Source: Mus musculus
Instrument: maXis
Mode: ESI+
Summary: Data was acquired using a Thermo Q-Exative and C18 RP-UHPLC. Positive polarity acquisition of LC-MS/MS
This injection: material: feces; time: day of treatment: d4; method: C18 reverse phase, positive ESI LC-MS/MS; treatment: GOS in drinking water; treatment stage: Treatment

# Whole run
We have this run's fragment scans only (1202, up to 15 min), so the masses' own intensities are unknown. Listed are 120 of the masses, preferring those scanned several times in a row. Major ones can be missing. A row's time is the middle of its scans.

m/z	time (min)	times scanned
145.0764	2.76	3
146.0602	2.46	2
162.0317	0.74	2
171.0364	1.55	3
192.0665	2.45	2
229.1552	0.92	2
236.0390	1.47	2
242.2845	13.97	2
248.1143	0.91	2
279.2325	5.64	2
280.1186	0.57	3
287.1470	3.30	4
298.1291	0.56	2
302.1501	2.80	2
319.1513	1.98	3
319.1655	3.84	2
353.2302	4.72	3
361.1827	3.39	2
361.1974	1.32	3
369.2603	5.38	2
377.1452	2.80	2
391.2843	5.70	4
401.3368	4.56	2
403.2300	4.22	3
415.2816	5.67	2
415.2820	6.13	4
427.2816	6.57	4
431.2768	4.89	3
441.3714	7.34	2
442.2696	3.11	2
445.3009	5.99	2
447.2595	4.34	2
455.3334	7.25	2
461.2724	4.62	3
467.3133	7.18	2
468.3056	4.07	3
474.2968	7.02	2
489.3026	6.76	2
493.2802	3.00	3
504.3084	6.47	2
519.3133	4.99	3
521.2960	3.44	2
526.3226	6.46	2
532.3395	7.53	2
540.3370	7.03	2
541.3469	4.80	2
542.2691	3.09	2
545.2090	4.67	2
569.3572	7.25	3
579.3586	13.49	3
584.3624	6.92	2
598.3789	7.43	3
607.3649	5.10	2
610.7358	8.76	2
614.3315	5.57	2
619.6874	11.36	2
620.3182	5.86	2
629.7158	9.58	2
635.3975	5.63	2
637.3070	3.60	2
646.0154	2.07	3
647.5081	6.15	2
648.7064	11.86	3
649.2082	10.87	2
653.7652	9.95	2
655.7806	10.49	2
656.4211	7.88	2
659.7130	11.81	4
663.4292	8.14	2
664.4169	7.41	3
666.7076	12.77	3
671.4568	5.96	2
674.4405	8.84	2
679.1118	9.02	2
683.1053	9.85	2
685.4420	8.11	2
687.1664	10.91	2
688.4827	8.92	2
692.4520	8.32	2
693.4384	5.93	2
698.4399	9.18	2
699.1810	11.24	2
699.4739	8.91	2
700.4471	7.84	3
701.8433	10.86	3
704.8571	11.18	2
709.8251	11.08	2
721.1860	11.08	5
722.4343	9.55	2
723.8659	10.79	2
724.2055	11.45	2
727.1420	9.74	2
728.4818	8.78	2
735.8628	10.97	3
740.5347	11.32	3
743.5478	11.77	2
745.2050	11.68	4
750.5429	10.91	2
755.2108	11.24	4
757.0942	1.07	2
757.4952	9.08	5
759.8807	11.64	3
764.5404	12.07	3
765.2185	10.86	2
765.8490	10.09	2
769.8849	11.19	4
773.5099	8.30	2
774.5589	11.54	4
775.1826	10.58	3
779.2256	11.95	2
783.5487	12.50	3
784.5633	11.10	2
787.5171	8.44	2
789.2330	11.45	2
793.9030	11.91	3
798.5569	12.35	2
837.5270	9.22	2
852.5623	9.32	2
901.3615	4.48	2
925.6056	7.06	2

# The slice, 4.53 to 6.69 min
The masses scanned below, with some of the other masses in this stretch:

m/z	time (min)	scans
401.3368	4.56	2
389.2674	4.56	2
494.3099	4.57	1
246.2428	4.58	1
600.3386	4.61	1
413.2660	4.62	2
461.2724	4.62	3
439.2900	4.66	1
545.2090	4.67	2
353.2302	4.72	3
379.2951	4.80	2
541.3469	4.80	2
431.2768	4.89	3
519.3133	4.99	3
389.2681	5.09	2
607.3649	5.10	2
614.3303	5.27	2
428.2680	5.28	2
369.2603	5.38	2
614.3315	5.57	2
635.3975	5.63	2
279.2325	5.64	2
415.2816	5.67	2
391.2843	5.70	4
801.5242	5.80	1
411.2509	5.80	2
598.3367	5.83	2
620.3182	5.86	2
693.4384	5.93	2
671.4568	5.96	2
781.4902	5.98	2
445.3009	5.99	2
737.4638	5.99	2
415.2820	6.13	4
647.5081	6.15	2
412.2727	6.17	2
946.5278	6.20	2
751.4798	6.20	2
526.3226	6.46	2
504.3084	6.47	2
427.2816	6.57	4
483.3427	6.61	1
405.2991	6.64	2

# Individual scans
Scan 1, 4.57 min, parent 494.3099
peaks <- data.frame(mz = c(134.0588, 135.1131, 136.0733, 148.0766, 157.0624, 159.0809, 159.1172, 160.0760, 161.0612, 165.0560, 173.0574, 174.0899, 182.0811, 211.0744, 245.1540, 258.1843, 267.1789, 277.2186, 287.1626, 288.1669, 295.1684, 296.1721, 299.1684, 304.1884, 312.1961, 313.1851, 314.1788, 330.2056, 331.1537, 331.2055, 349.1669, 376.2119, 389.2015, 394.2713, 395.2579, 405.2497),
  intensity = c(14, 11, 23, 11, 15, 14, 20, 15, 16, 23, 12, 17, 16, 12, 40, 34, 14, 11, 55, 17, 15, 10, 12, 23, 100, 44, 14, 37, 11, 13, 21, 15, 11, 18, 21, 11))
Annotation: Best ion formula, uncertain: C27H44NO7+. This scan alone may not settle the call. Estimated probability 0.65.
Peaks: 148.0766 = C9H10NO+; 159.0809 = C11H11O+; 159.1172 = C12H15+; 160.0760 = C10H10NO+; 182.0811 = C9H12NO3+; 211.0744 = C14H11O2+; 245.1540 = C16H21O2+; 258.1843 = C17H24NO+; 267.1789 = C12H27O6+; 287.1626 = C18H23O3+; 296.1721 = C12H26NO7+; 330.2056 = C20H28NO3+; 331.2055 = C24H27O+; 376.2119 = C21H30NO5+; 395.2579 = C26H35O3+; 405.2497 = C23H35NO5+•

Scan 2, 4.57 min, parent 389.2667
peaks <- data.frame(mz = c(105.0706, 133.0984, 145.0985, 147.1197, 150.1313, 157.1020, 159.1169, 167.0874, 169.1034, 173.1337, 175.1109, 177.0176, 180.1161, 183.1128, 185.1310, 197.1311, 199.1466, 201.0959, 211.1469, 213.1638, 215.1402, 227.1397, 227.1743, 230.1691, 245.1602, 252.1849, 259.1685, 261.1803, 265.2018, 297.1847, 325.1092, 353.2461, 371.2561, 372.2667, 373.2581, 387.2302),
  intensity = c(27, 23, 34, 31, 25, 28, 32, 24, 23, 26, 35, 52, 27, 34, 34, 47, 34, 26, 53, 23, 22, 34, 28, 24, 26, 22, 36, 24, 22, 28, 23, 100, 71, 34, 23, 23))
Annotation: Best ion formula, uncertain: C24H37O4+.

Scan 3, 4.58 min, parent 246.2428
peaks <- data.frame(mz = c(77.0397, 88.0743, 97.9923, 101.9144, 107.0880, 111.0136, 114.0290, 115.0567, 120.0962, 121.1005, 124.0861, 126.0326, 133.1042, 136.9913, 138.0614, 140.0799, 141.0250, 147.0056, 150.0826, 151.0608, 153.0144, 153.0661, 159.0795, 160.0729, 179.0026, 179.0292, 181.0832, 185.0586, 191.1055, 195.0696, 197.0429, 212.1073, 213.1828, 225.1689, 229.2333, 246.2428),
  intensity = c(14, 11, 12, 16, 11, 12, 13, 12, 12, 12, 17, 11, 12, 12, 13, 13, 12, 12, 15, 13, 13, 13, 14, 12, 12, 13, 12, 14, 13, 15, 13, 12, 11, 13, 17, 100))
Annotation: Best ion formula, uncertain: C14H32NO2+. Some main peaks are unassigned, so the spectrum may be mixed.

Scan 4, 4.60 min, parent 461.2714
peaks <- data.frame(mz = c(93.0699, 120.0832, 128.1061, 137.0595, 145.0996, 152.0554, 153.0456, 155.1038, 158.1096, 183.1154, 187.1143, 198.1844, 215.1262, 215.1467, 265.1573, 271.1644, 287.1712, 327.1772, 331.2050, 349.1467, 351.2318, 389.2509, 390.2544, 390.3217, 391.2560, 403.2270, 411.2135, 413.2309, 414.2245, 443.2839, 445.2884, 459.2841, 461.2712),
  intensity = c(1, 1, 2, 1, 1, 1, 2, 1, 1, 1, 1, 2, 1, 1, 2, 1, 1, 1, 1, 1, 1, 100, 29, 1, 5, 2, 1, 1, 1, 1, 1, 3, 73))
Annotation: C21H42NaO9+; most likely C21H42O9 as [M+Na]+. No structure assigned. Estimated probability 0.76.
Structure candidates for C21H42O9 [M+Na]+, most likely first: CC(O)COC(C)COC(C)COC(C)COC(C)COC(C)COCCC(=O)O: 0.24; CC(O)COC(C)COC(C)COC(C)COC(C)COC(C)COC(C)C(=O)O (in silico): 0.11; something else: 0.65

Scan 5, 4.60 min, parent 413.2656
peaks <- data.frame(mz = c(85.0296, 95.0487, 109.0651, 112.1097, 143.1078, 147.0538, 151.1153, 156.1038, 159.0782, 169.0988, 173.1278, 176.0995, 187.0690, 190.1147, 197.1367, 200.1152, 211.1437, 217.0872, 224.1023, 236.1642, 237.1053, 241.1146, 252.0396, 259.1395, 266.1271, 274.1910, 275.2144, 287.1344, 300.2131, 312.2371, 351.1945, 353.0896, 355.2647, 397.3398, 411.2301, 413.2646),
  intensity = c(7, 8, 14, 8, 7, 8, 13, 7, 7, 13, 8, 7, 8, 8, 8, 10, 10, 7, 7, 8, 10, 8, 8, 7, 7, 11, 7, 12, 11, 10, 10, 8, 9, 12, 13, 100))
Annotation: Best ion formula, uncertain: C24H38NaO4+. This scan alone may not settle the call.

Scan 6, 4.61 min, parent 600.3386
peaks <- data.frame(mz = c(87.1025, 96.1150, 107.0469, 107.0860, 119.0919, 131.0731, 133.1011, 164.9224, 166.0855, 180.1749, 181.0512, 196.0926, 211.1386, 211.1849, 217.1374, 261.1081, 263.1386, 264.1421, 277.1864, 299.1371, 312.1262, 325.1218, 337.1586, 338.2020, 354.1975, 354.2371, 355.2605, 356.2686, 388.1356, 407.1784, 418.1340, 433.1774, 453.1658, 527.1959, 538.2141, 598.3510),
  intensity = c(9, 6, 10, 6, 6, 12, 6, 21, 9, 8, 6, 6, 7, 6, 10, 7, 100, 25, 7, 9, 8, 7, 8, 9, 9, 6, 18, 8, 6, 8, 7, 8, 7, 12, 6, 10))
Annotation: Best ion formula, uncertain: C31H46N5O7+. Estimated probability 0.53.
Peaks: 107.0860 = C8H11+; 131.0731 = C9H9N+•; 133.1011 = C10H13+; 166.0855 = C9H12NO2+; 180.1749 = C12H22N+; 196.0926 = C5H14N3O5+; 211.1386 = C6H19N4O4+; 261.1081 = C10H17N2O6+; 263.1386 = C14H19N2O3+; 277.1864 = C11H25N4O4+; 325.1218 = C23H17O2+; 338.2020 = C12H28N5O6+; 354.1975 = C12H28N5O7+; 354.2371 = C18H32N3O4+; 355.2605 = C19H35N2O4+; 356.2686 = C22H34N3O+; 407.1784 = C20H27N2O7+; 418.1340 = C18H20N5O7+

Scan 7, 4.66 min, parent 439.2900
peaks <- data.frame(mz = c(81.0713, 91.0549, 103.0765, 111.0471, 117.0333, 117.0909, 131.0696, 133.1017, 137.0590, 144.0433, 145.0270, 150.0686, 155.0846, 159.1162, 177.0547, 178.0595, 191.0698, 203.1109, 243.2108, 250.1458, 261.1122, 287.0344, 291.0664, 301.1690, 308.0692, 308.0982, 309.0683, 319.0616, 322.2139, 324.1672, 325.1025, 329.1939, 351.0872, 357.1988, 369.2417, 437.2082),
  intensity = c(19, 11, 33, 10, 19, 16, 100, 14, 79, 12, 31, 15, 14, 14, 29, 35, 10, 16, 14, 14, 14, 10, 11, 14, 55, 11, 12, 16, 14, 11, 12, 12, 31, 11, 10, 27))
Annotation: Elutes with scan 4, and together they fit one molecule, C21H42O9, as [M+Na]+ there and [M+H]+ here. That would make the ion C21H43O9+.

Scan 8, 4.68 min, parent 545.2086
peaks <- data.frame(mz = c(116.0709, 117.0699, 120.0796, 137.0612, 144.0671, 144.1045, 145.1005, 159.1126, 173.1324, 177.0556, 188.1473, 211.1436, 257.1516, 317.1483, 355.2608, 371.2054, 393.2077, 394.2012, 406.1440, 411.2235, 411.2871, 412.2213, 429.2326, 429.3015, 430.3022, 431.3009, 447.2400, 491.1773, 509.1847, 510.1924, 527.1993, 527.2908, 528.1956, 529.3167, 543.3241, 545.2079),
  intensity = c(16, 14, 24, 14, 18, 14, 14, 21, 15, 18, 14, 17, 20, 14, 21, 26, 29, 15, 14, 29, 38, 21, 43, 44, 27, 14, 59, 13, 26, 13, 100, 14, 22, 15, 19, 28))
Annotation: Mass differences fit H2O to 527.1993, 2 H2O to 509.1847, 3 H2O to 491.1773. By mass alone: 173.1324 C13H17+, 145.1005 C11H13+, 117.0699 C9H9+, 116.0709 C5H10NO2+. Formula: undetermined. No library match.

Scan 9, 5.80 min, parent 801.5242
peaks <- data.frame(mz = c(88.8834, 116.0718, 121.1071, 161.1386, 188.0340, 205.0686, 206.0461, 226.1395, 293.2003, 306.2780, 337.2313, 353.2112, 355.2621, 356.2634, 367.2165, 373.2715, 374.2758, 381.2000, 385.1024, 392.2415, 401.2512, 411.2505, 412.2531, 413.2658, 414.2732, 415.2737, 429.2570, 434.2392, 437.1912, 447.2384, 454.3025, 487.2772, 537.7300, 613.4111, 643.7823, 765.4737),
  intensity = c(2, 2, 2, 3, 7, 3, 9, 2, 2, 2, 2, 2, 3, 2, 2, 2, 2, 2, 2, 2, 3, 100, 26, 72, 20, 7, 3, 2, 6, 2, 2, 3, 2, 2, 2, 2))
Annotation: Best ion formula, uncertain: C48H72NaO8+. The selected precursor is its M+2 isotope peak. Estimated probability 0.58.

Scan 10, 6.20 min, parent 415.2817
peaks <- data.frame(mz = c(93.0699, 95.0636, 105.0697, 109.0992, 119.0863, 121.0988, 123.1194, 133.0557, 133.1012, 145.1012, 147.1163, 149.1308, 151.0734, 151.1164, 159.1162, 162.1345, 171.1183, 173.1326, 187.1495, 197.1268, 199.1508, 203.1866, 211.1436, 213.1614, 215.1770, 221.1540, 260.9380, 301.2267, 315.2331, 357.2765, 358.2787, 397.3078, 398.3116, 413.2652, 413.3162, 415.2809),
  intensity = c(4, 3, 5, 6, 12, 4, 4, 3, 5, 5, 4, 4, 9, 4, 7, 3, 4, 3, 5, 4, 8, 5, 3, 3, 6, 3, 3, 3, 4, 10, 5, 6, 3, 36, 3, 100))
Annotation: Best ion formula, uncertain: C24H40NaO4+. Estimated probability 0.84.
Peaks: 93.0699 = C7H9+; 105.0697 = C8H9+; 119.0863 = C9H11+; 133.1012 = C10H13+; 145.1012 = C11H13+; 147.1163 = C11H15+; 151.0734 = C7H12NaO2+; 159.1162 = C12H15+; 173.1326 = C13H17+; 221.1540 = C14H21O2+; 315.2331 = C21H31O2+; 415.2809 = C24H40NaO4+ (precursor)

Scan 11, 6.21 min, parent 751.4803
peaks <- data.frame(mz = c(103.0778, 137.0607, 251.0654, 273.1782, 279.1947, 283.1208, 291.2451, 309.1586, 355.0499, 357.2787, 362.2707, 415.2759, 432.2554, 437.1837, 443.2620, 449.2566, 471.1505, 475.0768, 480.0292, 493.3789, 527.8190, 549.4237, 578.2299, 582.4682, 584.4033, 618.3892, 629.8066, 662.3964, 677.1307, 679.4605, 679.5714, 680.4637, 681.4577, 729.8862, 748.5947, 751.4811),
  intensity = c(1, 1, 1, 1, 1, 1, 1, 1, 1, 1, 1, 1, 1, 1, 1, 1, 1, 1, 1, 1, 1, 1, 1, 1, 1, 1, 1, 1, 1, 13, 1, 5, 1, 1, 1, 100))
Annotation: Best ion formula, uncertain: C36H72NaO14+. Another ion of the same compound would help confirm this. Estimated probability 0.76.
Peaks: 137.0607 = C8H9O2+; 437.1837 = C15H33O14+; 443.2620 = C21H40NaO8+; 751.4811 = C36H72NaO14+ (precursor)

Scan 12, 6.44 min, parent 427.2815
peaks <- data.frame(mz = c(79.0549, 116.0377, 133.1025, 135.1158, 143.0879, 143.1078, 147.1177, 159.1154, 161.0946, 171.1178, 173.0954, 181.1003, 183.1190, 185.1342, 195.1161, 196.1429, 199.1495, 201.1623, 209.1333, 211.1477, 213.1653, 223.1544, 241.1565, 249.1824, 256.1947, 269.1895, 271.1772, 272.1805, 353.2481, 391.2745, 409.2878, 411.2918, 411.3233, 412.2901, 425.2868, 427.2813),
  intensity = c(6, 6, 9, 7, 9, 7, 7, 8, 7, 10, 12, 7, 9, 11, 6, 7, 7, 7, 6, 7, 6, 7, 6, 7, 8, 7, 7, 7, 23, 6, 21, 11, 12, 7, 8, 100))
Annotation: Ion formula C25H40NaO4+; adduct and structure open. Another ion of the same compound would help confirm this.

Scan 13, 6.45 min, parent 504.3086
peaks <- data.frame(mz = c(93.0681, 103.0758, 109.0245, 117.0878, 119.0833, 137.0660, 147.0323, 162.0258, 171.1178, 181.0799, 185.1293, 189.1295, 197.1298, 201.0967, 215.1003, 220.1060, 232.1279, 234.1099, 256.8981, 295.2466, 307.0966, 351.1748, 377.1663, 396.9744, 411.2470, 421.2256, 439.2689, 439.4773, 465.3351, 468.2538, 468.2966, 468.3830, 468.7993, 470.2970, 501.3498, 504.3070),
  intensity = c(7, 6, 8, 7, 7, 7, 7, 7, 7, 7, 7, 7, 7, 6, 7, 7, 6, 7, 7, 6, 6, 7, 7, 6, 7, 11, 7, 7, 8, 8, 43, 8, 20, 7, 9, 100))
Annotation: By mass alone: 171.1178 C13H15+, 103.0758 C5H11O2+. Formula: undetermined. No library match.

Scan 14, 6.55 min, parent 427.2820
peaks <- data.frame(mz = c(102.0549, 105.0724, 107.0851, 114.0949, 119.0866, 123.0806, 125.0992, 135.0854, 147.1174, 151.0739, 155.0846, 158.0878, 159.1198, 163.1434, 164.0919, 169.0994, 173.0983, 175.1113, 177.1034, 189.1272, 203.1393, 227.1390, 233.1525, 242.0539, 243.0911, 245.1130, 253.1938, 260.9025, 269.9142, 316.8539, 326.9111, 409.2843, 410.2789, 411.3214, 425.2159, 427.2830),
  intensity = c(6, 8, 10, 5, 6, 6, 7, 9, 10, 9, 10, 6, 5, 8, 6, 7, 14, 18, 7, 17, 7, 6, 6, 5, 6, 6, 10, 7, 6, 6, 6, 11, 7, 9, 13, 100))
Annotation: Ion formula C25H40NaO4+; adduct and structure open. Another ion of the same compound would help confirm this.

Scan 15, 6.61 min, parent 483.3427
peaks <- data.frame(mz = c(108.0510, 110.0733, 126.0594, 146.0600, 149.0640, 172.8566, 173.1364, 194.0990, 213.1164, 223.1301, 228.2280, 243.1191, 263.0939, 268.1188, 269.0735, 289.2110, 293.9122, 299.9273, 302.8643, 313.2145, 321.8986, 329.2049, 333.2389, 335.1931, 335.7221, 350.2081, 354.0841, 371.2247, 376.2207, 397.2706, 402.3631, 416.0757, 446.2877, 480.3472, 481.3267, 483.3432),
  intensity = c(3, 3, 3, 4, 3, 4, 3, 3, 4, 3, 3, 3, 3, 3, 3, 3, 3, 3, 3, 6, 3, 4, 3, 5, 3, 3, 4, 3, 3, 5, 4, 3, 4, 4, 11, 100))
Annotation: Best ion formula, uncertain: C29H48NaO4+. This scan alone may not settle the call.

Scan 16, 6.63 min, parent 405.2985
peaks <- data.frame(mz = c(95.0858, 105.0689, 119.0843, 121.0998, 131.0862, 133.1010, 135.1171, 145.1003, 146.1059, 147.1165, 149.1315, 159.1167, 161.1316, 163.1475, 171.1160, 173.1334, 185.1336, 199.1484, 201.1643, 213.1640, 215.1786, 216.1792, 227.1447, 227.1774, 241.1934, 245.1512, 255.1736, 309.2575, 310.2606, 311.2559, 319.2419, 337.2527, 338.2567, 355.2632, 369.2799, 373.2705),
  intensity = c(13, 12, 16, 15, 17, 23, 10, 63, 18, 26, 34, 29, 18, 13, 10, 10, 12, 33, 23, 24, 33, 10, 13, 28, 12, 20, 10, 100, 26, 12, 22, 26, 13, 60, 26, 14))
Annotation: [M+H]+, C25H40O4, CC12C(=O)CC3C(CCC4CC(O)CCC43C)C1CCC2C(C)CCC(=O)OC, methyl (3alpha)-3-hydroxy-12-oxocholan-24-oate [level 2].
Peaks: 95.0858 = C7H11+; 105.0689 = C8H9+; 131.0862 = C10H11+; 133.1010 = C10H13+; 135.1171 = C10H15+; 145.1003 = C11H13+; 147.1165 = C11H15+; 149.1315 = C11H17+; 159.1167 = C12H15+; 161.1316 = C12H17+; 163.1475 = C12H19+; 171.1160 = C13H15+; 173.1334 = C13H17+; 185.1336 = C14H17+; 199.1484 = C15H19+; 201.1643 = C15H21+; 213.1640 = C16H21+; 215.1786 = C16H23+; 241.1934 = C18H25+; 309.2575 = C23H33+; 319.2419 = C24H31+; 337.2527 = C24H33O+; 355.2632 = C24H35O2+; 369.2799 = C25H37O2+ loss of 2 H2O

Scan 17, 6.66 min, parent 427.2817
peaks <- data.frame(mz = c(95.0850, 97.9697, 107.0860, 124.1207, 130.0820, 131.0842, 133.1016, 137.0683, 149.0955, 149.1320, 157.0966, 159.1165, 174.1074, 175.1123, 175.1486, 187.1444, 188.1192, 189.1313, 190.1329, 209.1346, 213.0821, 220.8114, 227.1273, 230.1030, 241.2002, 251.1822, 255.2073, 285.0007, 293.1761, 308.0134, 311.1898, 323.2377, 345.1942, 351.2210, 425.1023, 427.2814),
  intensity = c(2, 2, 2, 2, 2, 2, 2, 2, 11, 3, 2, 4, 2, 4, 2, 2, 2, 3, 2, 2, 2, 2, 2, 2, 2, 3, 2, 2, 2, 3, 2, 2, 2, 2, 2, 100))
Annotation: Appears at about the same time as scan 16, and together they fit one molecule, C25H40O4, as [M+H]+ there and [M+Na]+ here. The ion is then C25H40NaO4+.

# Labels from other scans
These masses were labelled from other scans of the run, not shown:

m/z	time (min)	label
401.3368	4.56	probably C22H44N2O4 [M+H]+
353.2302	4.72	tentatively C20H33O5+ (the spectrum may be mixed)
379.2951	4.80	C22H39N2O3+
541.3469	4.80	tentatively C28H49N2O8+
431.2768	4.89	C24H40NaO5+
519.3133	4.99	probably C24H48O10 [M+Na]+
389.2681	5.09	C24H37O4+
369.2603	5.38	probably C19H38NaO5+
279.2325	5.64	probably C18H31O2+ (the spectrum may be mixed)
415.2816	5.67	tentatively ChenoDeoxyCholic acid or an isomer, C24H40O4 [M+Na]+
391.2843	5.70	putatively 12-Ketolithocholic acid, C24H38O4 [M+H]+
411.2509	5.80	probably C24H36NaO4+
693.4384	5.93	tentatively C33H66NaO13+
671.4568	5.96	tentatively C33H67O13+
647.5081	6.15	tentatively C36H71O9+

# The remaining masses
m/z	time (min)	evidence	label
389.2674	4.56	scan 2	tentatively C24H37O4+
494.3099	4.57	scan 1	tentatively C27H44NO7+
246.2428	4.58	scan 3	tentatively C14H32NO2+ (the spectrum may be mixed)
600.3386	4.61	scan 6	tentatively C31H46N5O7+
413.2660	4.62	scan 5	tentatively C24H38NaO4+
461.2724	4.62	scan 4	probably C21H42O9 [M+Na]+
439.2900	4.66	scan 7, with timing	probably [M+H]+ of the molecule that gives 461.2724 (C21H42O9)
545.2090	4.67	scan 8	no label
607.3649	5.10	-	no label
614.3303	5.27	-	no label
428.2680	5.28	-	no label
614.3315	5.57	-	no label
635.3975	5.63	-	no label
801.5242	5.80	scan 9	perhaps an isotope peak of C48H72NaO8+
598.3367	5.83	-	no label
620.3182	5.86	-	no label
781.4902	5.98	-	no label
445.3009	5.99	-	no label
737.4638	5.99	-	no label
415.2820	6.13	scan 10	tentatively C24H40NaO4+
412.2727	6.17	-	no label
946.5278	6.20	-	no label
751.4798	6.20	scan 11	tentatively C36H72NaO14+
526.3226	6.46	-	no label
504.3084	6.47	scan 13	no label
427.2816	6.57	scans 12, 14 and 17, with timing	probably [M+Na]+ of the molecule that gives 405.2991 (C25H40O4)
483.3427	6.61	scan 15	tentatively C29H48NaO4+
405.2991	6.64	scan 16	putatively methyl (3alpha)-3-hydroxy-12-oxocholan-24-oate, C25H40O4 [M+H]+

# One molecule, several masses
- At 4.62 min, 2 masses probably come from one molecule, C21H42O9: 461.2724 [M+Na]+ and 439.2900 [M+H]+.
- At 6.64 min, 2 masses probably come from one molecule, putatively methyl (3alpha)-3-hydroxy-12-oxocholan-24-oate (C25H40O4): 405.2991 [M+H]+ and 427.2816 [M+Na]+.